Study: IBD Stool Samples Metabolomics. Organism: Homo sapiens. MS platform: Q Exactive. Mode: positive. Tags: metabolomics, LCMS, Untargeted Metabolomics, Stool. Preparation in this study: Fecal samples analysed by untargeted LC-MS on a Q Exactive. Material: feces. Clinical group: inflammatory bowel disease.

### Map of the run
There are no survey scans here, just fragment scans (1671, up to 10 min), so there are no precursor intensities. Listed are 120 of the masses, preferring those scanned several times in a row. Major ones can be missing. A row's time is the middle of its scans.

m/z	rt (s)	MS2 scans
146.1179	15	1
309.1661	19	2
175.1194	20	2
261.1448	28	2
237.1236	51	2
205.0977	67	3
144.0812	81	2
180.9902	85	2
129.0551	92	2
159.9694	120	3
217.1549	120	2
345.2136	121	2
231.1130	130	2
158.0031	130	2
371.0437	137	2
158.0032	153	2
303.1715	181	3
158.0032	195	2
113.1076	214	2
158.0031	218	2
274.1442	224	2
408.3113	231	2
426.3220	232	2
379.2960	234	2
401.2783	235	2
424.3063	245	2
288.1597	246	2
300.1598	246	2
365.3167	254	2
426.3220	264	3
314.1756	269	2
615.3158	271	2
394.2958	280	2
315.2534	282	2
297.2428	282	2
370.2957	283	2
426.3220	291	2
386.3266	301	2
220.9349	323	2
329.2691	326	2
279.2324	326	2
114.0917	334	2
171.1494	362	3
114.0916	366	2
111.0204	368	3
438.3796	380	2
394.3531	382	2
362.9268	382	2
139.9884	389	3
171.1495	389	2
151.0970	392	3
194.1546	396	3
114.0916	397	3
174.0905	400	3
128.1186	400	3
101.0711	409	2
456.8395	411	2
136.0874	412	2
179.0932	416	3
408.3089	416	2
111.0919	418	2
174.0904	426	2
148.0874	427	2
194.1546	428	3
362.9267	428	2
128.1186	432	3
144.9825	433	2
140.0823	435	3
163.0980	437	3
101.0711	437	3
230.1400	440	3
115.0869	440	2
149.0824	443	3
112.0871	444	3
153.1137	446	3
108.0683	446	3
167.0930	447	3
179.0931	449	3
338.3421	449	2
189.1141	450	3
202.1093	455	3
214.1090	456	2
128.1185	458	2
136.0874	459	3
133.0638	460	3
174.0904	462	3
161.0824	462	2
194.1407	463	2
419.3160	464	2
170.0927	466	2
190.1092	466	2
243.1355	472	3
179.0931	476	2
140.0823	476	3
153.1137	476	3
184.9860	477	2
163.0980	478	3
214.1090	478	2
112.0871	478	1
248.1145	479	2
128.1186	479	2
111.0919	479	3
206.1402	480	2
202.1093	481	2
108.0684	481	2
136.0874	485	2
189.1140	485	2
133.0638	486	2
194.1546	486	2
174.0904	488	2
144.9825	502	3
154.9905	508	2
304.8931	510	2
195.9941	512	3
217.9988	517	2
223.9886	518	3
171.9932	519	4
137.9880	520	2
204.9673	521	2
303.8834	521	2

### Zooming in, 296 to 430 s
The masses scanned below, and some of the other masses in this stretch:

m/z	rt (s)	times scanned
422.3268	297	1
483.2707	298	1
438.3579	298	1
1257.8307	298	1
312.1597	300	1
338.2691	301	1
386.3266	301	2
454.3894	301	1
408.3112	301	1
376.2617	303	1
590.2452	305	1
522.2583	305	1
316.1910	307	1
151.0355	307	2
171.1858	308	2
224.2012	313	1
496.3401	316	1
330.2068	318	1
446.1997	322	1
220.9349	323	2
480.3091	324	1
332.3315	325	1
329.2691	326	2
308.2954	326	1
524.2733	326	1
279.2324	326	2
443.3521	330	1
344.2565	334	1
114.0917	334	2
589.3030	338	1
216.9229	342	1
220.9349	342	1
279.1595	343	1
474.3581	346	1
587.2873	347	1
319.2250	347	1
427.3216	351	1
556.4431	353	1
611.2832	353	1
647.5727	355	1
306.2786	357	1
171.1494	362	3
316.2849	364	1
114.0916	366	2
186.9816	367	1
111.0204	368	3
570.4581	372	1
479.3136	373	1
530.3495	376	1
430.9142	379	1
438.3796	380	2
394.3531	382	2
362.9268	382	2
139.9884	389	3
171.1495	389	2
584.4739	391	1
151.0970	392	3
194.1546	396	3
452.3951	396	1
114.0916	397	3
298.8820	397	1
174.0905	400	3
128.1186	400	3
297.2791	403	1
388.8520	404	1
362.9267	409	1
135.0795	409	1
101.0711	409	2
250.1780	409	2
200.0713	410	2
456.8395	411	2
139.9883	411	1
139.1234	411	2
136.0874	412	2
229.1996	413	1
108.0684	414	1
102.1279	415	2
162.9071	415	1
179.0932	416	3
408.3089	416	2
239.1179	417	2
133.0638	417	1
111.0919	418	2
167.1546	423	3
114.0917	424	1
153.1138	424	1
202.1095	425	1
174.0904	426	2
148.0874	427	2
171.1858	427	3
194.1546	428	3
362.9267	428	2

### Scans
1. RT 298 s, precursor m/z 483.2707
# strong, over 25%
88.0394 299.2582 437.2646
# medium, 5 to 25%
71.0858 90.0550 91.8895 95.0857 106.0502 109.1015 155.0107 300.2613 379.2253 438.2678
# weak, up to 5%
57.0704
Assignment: Mass differences fit CH2O2 to 437.2646. Ranked ion formulas (unconfirmed): C24H39N2O8+ 0.85. Under C24H39N2O8+: peaks explained: 437.2646 C23H37N2O6+, 299.2582 C18H35O3+, 109.1015 C8H13+, 106.0502 C3H8NO3+, 95.0857 C7H11+, 90.0550 C3H8NO2+, 88.0394 C3H6NO2+, 71.0858 C5H11+, 57.0704 C4H9+. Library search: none.

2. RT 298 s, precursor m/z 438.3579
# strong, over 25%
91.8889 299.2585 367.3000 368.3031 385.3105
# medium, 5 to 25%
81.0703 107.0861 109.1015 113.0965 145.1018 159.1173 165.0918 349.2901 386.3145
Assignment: Ion C26H48NO4+, likely [M+NH4]+ of C26H44O4; structure open. Likely class: Steroids and steroid derivatives.
Chance of each structure for C26H44O4 [M+NH4]+:
  CCC(=O)CCC(C)C1CCC2C3C(O)CC4CC(O)CCC4(C)C3CC(O)C12C, p=0.05
  CC(=O)CCCC(C)C1CCC2C3C(O)CC4CC(O)CCC4(C)C3CC(O)C12C (in silico), p=0.03
  CC(C=O)CC(C)C1CCC2C3C(O)C(C)C4CC(O)CCC4(C)C3CC(O)C12C, p=0.03
  not listed, p=0.89
Peak assignments:
  81.0703 C6H9+
  107.0861 C8H11+
  109.1015 C8H13+
  113.0965 C7H13O+
  145.1018 C11H13+
  159.1173 C12H15+
  165.0918 C10H13O2+
  299.2585 C18H35O3+
  349.2901 C26H37+
  367.3000 C26H39O+
  385.3105 C26H41O2+ (2 H2O + NH3 lost)

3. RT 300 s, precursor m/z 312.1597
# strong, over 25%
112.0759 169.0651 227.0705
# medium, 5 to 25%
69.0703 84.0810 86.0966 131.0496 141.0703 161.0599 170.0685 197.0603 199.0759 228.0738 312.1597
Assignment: Likely Piperettine, O=C(C=CC=CC=Cc1ccc2c(c1)OCO2)N1CCCCC1 (C19H21NO3, [M+H]+).
Chance of each structure for C19H21NO3 [M+H]+:
  Piperettine, O=C(C=CC=CC=Cc1ccc2c(c1)OCO2)N1CCCCC1, p=0.72
  not listed, p=0.28
Peak assignments:
  69.0703 C5H9+
  84.0810 C5H10N+ tetrahydropyridinium (piperidine type)
  86.0966 C5H12N+ (*N1CCCCC1)
  112.0759 C6H10NO+ (*C(=O)N1CCCCC1)
  131.0496 C9H7O+
  141.0703 C11H9+
  161.0599 C10H9O2+
  169.0651 C12H9O+
  197.0603 C13H9O2+
  199.0759 C13H11O2+ (*C=CC=CC=Cc1ccc2c(c1)OCO2)
  227.0705 C14H11O3+ (*C(=O)C=CC=CC=Cc1ccc2c(c1)OCO2)
  312.1597 precursor

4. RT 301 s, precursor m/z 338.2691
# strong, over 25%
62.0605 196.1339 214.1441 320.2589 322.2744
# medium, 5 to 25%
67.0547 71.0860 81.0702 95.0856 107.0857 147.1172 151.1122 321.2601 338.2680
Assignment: Tentatively the lipid NAE 18:3;O (C20H35NO3, [M+H]+).
Peak assignments:
  62.0605 C2H8NO+
  67.0547 C5H7+
  71.0860 C5H11+
  81.0702 C6H9+
  95.0856 C7H11+
  107.0857 C8H11+
  147.1172 C11H15+
  151.1122 C10H15O+
  196.1339 C11H18NO2+
  214.1441 C11H20NO3+
  320.2589 C20H34NO2+ (H2O lost)
  338.2680 precursor

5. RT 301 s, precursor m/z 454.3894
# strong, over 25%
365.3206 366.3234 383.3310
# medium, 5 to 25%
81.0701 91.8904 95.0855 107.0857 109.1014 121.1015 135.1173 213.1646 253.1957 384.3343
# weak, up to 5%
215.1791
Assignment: Ion C27H52NO4+, likely [M+NH4]+ of C27H48O4; structure open. Likely class: Steroids and steroid derivatives.
Chance of each structure for C27H48O4 [M+NH4]+:
  Cholestane-3,7,12,25-tetrol, CC(CCCC(C)(C)O)C1CCC2C3C(O)CC4CC(O)CCC4(C)C3CC(O)C12C, p=0.11
  5beta-cholestane-3alpha,7alpha,12alpha,26-tetrol, CC(CO)CCCC(C)C1CCC2C3C(O)CC4CC(O)CCC4(C)C3CC(O)C12C, p=0.08
  5beta-cholestane-3alpha,7alpha,12alpha,24-tetrol, CC(C)C(O)CCC(C)C1CCC2C3C(O)CC4CC(O)CCC4(C)C3CC(O)C12C, p=0.05
  5beta-Cholestane-3alpha,7alpha,12alpha,23-tetrol, CC(C)CC(O)CC(C)C1CCC2C3C(O)CC4CC(O)CCC4(C)C3CC(O)C12C, p=0.03
  not listed, p=0.73
Peak assignments:
  81.0701 C6H9+
  95.0855 C7H11+
  107.0857 C8H11+
  109.1014 C8H13+
  121.1015 C9H13+
  135.1173 C10H15+
  213.1646 C16H21+
  215.1791 C16H23+
  365.3206 C27H41+
  383.3310 C27H43O+

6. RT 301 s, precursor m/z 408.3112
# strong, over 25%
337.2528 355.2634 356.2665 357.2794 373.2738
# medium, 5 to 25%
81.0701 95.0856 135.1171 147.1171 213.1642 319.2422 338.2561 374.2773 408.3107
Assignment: Tentatively 7alpha-hydroxy-3-oxo-5beta-cholan-24-oate, CC(CCC(=O)O)C1CCC2C3C(O)CC4CC(=O)CCC4(C)C3CCC12C or a related isomer (C24H38O4, [M+NH4]+).
Chance of each structure for C24H38O4 [M+NH4]+:
  7alpha-hydroxy-3-oxo-5beta-cholan-24-oate, CC(CCC(=O)O)C1CCC2C3C(O)CC4CC(=O)CCC4(C)C3CCC12C, p=0.41
  12alpha-hydroxy-3-oxo-5beta-cholan-24-oate, CC(CCC(=O)O)C1CCC2C3CCC4CC(=O)CCC4(C)C3CC(O)C12C, p=0.24
  3beta-Hydroxy-11-oxo-5beta-cholan-24-oic Acid, CC(CCC(=O)O)C1CCC2C3CCC4CC(O)CCC4(C)C3C(=O)CC12C, p=0.06
  CC(CCC(=O)O)C1CCC2C3CC(=O)C4CC(O)CCC4(C)C3CCC12C, p=0.05
  not listed, p=0.24
Peak assignments:
  81.0701 C6H9+
  95.0856 C7H11+
  135.1171 C10H15+
  147.1171 C11H15+
  213.1642 C16H21+
  319.2422 C24H31+
  337.2528 C24H33O+
  355.2634 C24H35O2+ (2 H2O + NH3 lost)
  373.2738 C24H37O3+ (H2O + NH3 lost)
  408.3107 precursor

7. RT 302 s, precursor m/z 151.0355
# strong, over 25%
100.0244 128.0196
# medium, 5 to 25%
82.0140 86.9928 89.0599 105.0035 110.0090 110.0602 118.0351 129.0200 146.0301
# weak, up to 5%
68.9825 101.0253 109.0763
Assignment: Reads as magnesium adduct ion (MgC5H7N2O2+).

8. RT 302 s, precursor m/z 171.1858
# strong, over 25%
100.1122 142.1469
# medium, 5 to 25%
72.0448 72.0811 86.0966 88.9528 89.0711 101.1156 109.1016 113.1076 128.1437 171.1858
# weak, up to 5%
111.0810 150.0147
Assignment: Ion C10H23N2+, likely [M+H]+ of C10H22N2; structure open.
Chance of each structure for C10H22N2 [M+H]+:
  N,N,N',N'-tetraethylethene-1,2-diamine, CCN(C=CN(CC)CC)CC, p=0.17
  not listed, p=0.83
Peak assignments:
  72.0811 C4H10N+ (C6H13N lost)
  86.0966 C5H12N+ (C5H11N lost)
  100.1122 C6H14N+ (C4H9N lost)
  113.1076 C6H13N2+ (C4H10 lost)
  128.1437 C8H18N+ (C2H5N lost)
  171.1858 precursor

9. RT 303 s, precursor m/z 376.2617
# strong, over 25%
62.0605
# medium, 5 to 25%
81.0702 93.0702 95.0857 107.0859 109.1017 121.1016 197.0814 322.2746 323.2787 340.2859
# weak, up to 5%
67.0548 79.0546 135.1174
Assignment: Fragments with one fitting formula: 121.1016 C9H13+, 109.1017 C8H13+, 107.0859 C8H11+, 95.0857 C7H11+, 93.0702 C7H9+, 81.0702 C6H9+, 62.0605 C2H8NO+. Ranked ion formulas (unconfirmed): C19H39NO4P+ 0.11. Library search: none.

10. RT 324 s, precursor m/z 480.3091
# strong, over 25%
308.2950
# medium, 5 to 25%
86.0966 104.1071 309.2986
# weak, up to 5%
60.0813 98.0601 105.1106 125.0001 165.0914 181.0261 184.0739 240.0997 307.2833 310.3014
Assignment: Tentatively GP-NAE 18:1, CCCCCCCCC=CCCCCCCCC(=O)NCCOP(=O)(O)OCC(O)CO or a related isomer (C23H46NO7P, [M+H]+).
Peak assignments:
  86.0966 C5H12N+
  104.1071 C5H14NO+
  184.0739 C5H15NO4P+
  308.2950 C20H38NO+

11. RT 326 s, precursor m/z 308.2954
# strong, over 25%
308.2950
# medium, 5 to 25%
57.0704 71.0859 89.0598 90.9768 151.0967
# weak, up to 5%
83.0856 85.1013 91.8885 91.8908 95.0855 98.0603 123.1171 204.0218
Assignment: Fragments with one fitting formula: 123.1171 C9H15+, 98.0603 C5H8NO+, 95.0855 C7H11+, 89.0598 C4H9O2+, 85.1013 C6H13+, 83.0856 C6H11+, 71.0859 C5H11+, 57.0704 C4H9+. Formula: undetermined. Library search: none.

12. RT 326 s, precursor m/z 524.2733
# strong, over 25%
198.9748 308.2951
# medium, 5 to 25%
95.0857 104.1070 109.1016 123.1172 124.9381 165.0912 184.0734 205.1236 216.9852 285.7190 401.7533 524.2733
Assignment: Comes out with scan 10, and together they fit one molecule, C23H46NO7P, as [M+H]+ there and [M+2Na-H]+ here. Without that clue: Fragments with one fitting formula: 123.1172 C9H15+, 109.1016 C8H13+, 104.1070 C5H14NO+, 95.0857 C7H11+. Formula: undetermined. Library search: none.

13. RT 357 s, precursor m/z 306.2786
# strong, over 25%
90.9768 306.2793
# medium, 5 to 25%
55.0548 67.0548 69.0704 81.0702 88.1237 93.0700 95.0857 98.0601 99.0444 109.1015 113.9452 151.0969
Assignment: Fragments with one fitting formula: 109.1015 C8H13+, 99.0444 C5H7O2+, 98.0601 C5H8NO+, 95.0857 C7H11+, 93.0700 C7H9+, 81.0702 C6H9+, 69.0704 C5H9+, 67.0548 C5H7+, 55.0548 C4H7+. Formula: undetermined. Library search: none.

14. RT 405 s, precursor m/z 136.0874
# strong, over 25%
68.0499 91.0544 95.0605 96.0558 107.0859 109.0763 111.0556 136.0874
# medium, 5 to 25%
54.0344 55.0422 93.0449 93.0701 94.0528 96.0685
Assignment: Ion formula probably C7H10N3+.
Peak assignments:
  54.0344 C3H4N+ (C4H6N2 lost)
  68.0499 C4H6N+ (C3H4N2 lost)
  93.0449 C5H5N2+ (C2H5N lost)
  94.0528 C5H6N2+•
  95.0605 C5H7N2+ (C2H3N lost)
  96.0558 C4H6N3+ (C3H4 lost)
  109.0763 C6H9N2+ (HCN lost)
  136.0874 precursor

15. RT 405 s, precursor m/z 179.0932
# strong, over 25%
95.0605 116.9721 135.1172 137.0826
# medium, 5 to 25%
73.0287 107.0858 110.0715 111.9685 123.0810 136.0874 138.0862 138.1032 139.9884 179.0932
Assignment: Ion formula probably C8H11N4O+.

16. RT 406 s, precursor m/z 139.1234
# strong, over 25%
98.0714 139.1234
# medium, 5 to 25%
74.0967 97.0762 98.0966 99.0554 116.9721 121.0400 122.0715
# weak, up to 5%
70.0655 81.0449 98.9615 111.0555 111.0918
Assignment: Ion formula probably C8H15N2+. This spectrum alone may not be enough to confirm it.

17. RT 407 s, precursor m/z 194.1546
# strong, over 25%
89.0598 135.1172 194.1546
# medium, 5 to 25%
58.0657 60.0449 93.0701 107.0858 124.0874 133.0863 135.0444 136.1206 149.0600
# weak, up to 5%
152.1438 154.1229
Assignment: Ion formula probably C12H20NO+.
Peak assignments:
  58.0657 C3H8N+
  60.0449 C2H6NO+
  93.0701 C7H9+
  107.0858 C8H11+ (C4H9NO lost)
  135.1172 C10H15+ (C2H5NO lost)
  152.1438 C10H18N+ (C2H2O lost)
  154.1229 C9H16NO+ (C3H4 lost)
  194.1546 precursor

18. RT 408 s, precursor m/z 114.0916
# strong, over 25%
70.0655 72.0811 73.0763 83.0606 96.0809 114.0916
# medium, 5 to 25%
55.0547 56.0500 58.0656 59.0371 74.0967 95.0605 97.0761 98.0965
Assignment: Ion C6H12NO+, likely [M+H]+ of C6H11NO; structure open.
Peak assignments:
  55.0547 C4H7+ (C2H5NO lost)
  56.0500 C3H6N+ (C3H6O lost)
  58.0656 C3H8N+ (C3H4O lost)
  70.0655 C4H8N+ (C2H4O lost)
  72.0811 C4H10N+ (C2H2O lost)
  96.0809 C6H10N+ (H2O lost)
  114.0916 precursor

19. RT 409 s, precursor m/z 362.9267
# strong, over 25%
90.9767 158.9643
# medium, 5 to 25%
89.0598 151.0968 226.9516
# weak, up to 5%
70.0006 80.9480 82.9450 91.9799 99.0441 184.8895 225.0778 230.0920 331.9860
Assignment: Likely salt cluster ion.

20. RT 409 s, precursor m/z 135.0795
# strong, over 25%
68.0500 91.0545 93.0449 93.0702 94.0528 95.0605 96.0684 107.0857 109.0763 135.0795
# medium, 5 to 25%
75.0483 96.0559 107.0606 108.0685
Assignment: Mass differences fit HCN to 108.0685, CO to 107.0857, C2H2O to 93.0702. Fragments with one fitting formula: 107.0857 C8H11+, 107.0606 C6H7N2+, 96.0559 C4H6N3+, 95.0605 C5H7N2+, 93.0702 C7H9+, 93.0449 C5H5N2+, 91.0545 C7H7+, 68.0500 C4H6N+. Formula: undetermined. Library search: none.

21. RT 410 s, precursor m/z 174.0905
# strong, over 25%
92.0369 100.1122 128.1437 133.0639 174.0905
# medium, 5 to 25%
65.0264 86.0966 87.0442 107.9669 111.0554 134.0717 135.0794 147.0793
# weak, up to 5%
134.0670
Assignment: Mass differences fit HCN to 147.0793. Fragments with one fitting formula: 134.0717 C7H8N3+, 100.1122 C6H14N+, 86.0966 C5H12N+. Formula: undetermined. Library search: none.

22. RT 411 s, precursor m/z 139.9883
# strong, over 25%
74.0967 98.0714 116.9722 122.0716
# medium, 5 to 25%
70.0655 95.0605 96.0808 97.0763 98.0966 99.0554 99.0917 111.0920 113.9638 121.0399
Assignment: Likely inorganic or metal-containing ion. This scan alone may not settle the call.

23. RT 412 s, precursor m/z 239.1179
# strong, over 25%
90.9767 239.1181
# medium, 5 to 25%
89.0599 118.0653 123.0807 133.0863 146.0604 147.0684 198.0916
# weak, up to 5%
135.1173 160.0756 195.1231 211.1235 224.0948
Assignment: Ion C15H15N2O+, likely [M+H]+ of C15H14N2O; structure open. This scan alone may not settle the call.
Chance of each structure for C15H14N2O [M+H]+:
  1-methyl-3-(pyridin-4-ylmethyl)-3H-indol-2-one, CN1C(=O)C(Cc2ccncc2)c2ccccc21, p=0.08
  1-methyl-3-(pyridin-3-ylmethyl)-3H-indol-2-one, CN1C(=O)C(Cc2cccnc2)c2ccccc21, p=0.03
  not listed, p=0.89
Peak assignments:
  118.0653 C8H8N+
  123.0807 C8H11O+
  146.0604 C9H8NO+ (C6H7N lost)
  147.0684 C9H9NO+•
  160.0756 C10H10NO+ (C5H5N lost)
  198.0916 C13H12NO+ (C2H3N lost)
  211.1235 C14H15N2+ (CO lost)
  224.0948 C14H12N2O+•
  239.1181 precursor

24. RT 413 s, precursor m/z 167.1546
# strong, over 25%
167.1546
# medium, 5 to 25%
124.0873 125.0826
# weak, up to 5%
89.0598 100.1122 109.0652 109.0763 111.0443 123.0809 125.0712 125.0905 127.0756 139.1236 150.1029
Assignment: Ion formula probably C10H19N2+. This spectrum alone may not be enough to confirm it.

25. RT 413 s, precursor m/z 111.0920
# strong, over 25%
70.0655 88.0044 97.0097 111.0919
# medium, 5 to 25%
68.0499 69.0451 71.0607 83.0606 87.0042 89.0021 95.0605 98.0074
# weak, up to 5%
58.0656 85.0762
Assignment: Ion formula C6H11N2+; adduct and structure open.

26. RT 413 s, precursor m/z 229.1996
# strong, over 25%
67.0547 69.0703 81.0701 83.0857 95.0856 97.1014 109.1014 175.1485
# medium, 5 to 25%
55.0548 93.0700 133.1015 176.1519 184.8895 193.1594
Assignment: Ion formula C13H26NO2+; adduct and structure open. The selected precursor is its M+1 isotope peak.

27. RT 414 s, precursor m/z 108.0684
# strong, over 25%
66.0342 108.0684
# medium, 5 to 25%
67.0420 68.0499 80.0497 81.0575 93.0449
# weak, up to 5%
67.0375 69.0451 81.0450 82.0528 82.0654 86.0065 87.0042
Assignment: Mass differences fit HCN to 81.0575. Fragments with one fitting formula: 93.0449 C5H5N2+, 81.0450 C4H5N2+, 80.0497 C5H6N+, 69.0451 C3H5N2+, 68.0499 C4H6N+, 66.0342 C4H4N+. Formula: undetermined. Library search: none.

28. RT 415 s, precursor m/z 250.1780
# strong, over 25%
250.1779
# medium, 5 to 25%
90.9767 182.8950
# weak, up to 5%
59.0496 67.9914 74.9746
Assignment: Ion formula C13H25NNaO2+; adduct and structure open. Another ion of the same compound would help confirm this.

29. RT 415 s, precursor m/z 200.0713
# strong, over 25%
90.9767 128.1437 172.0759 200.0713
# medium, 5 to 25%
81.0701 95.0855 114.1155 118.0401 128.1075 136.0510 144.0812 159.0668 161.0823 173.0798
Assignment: Mass differences fit CO to 172.0759. Fragments with one fitting formula: 159.0668 C8H7N4+, 144.0812 C10H10N+. Formula: undetermined. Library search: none.

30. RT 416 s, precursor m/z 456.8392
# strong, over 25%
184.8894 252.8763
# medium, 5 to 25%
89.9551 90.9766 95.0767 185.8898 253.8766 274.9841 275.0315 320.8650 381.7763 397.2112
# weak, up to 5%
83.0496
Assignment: Likely inorganic or metal-containing ion.

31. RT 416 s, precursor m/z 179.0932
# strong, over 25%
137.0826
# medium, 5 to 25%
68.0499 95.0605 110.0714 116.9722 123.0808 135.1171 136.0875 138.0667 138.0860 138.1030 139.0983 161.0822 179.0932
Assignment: Ion formula probably C8H11N4O+.
Peak assignments:
  68.0499 C4H6N+
  95.0605 C5H7N2+ (C3H4N2O lost)
  110.0714 C5H8N3+ (C3H3NO lost)
  136.0875 C7H10N3+ (HNCO lost)
  137.0826 C6H9N4+ (C2H2O lost)
  138.0667 C6H8N3O+ (C2H3N lost)
  161.0822 C8H9N4+ (H2O lost)
  179.0932 precursor

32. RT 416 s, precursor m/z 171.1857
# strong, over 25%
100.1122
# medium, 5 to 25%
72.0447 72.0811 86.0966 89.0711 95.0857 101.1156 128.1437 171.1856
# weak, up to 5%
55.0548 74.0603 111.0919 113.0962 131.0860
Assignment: Ion C10H23N2+, likely [M+H]+ of C10H22N2; structure open.
Peak assignments:
  72.0811 C4H10N+ (C6H13N lost)
  86.0966 C5H12N+ (C5H11N lost)
  100.1122 C6H14N+ (C4H9N lost)
  128.1437 C8H18N+ (C2H5N lost)
  171.1856 precursor

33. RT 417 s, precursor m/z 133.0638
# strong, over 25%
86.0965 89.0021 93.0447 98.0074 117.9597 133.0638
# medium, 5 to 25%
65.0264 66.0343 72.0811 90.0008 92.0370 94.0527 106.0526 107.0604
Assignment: Mass differences fit HCN to 106.0526. Fragments with one fitting formula: 93.0447 C5H5N2+, 86.0965 C5H12N+, 72.0811 C4H10N+, 66.0343 C4H4N+. Formula: undetermined. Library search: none.

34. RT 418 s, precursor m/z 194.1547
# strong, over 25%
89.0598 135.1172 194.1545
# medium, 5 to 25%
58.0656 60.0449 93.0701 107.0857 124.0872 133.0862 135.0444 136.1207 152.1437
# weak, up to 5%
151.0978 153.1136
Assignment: Ion formula probably C12H20NO+. This scan alone may not settle the call.
Peak assignments:
  58.0656 C3H8N+
  60.0449 C2H6NO+
  93.0701 C7H9+
  107.0857 C8H11+ (C4H9NO lost)
  135.1172 C10H15+ (C2H5NO lost)
  152.1437 C10H18N+ (C2H2O lost)
  194.1545 precursor

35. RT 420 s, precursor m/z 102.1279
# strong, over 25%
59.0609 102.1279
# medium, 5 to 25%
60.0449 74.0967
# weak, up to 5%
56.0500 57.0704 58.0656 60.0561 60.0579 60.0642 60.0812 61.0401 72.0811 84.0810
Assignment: Ion formula C6H16N+; adduct and structure open.

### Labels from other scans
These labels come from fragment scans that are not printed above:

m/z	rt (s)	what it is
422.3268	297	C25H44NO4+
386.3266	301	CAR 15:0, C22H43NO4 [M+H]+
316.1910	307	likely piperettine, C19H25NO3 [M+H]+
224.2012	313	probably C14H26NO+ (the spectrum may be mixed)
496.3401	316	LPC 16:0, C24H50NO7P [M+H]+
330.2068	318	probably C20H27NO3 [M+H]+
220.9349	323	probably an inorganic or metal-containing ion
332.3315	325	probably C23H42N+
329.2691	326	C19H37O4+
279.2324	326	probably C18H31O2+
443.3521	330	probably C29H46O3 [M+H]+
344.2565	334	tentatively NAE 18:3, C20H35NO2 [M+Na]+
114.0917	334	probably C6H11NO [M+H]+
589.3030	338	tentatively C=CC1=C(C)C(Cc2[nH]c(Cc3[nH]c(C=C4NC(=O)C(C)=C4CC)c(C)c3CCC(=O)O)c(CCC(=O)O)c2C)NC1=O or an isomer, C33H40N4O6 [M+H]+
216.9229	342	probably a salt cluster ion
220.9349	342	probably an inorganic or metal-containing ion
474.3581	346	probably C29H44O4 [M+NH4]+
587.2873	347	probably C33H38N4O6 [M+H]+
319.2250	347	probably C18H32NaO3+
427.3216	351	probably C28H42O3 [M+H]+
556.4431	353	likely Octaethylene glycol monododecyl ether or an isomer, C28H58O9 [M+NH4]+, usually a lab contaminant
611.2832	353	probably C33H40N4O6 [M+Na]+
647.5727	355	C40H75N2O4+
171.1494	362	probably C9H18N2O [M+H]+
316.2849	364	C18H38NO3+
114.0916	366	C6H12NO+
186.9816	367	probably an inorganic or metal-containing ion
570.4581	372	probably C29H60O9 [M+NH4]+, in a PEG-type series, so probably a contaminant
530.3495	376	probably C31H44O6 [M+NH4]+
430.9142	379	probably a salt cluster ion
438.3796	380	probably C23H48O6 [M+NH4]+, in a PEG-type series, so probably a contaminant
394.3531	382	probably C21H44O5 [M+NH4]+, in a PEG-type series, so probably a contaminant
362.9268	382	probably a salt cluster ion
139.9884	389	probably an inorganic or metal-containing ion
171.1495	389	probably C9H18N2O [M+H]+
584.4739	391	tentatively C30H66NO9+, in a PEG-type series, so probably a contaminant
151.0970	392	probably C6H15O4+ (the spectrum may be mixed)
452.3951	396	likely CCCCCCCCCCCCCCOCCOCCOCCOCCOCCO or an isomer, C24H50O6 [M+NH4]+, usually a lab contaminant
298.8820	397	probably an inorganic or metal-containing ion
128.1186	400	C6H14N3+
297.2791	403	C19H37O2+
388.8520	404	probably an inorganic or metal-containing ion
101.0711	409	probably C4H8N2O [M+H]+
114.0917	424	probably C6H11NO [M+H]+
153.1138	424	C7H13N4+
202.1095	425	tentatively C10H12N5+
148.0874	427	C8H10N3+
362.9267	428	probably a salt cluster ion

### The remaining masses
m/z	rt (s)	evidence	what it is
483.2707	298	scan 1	no label
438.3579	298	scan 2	probably C26H44O4 [M+NH4]+
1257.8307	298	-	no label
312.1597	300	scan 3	likely Piperettine, C19H21NO3 [M+H]+
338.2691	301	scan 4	tentatively NAE 18:3;O, C20H35NO3 [M+H]+
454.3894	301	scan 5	probably C27H48O4 [M+NH4]+
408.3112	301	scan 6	tentatively 7alpha-hydroxy-3-oxo-5beta-cholan-24-oate or an isomer, C24H38O4 [M+NH4]+
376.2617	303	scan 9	no label
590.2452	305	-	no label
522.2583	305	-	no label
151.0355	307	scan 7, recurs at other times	probably a magnesium adduct ion (perhaps background, or a peak's tail)
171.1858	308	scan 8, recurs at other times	probably C10H22N2 [M+H]+ (perhaps background, or a peak's tail)
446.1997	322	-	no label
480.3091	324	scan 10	tentatively GP-NAE 18:1 or an isomer, C23H46NO7P [M+H]+
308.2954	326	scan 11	no label
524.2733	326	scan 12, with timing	probably [M+2Na-H]+ of the molecule that gives 480.3091 (tentatively GP-NAE 18:1 or an isomer)
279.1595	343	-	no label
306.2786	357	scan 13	no label
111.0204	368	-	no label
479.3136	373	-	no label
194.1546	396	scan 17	tentatively C12H20NO+
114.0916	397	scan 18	probably C6H11NO [M+H]+
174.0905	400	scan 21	no label
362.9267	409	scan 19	probably a salt cluster ion
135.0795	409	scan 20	no label
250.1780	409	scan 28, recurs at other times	probably C13H25NNaO2+ (perhaps background, or a peak's tail)
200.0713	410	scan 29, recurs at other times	no label (perhaps background, or a peak's tail)
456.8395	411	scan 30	probably an inorganic or metal-containing ion
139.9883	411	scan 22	probably an inorganic or metal-containing ion
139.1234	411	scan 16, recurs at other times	tentatively C8H15N2+ (perhaps background, or a peak's tail)
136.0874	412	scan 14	tentatively C7H10N3+
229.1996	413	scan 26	perhaps an isotope peak of C13H26NO2+
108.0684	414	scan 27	no label
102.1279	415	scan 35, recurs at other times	probably C6H16N+ (perhaps background, or a peak's tail)
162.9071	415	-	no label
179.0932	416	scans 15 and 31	tentatively C8H11N4O+
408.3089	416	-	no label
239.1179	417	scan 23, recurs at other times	probably C15H14N2O [M+H]+ (perhaps background, or a peak's tail)
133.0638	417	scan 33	no label
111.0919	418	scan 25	probably C6H11N2+
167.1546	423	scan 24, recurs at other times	tentatively C10H19N2+ (perhaps background, or a peak's tail)
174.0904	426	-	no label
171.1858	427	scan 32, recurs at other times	probably C10H22N2 [M+H]+ (perhaps background, or a peak's tail)
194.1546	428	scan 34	tentatively C12H20NO+

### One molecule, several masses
- At 324 s, 2 masses probably come from one molecule, tentatively GP-NAE 18:1 or an isomer (C23H46NO7P): 480.3091 [M+H]+ and 524.2733 [M+2Na-H]+.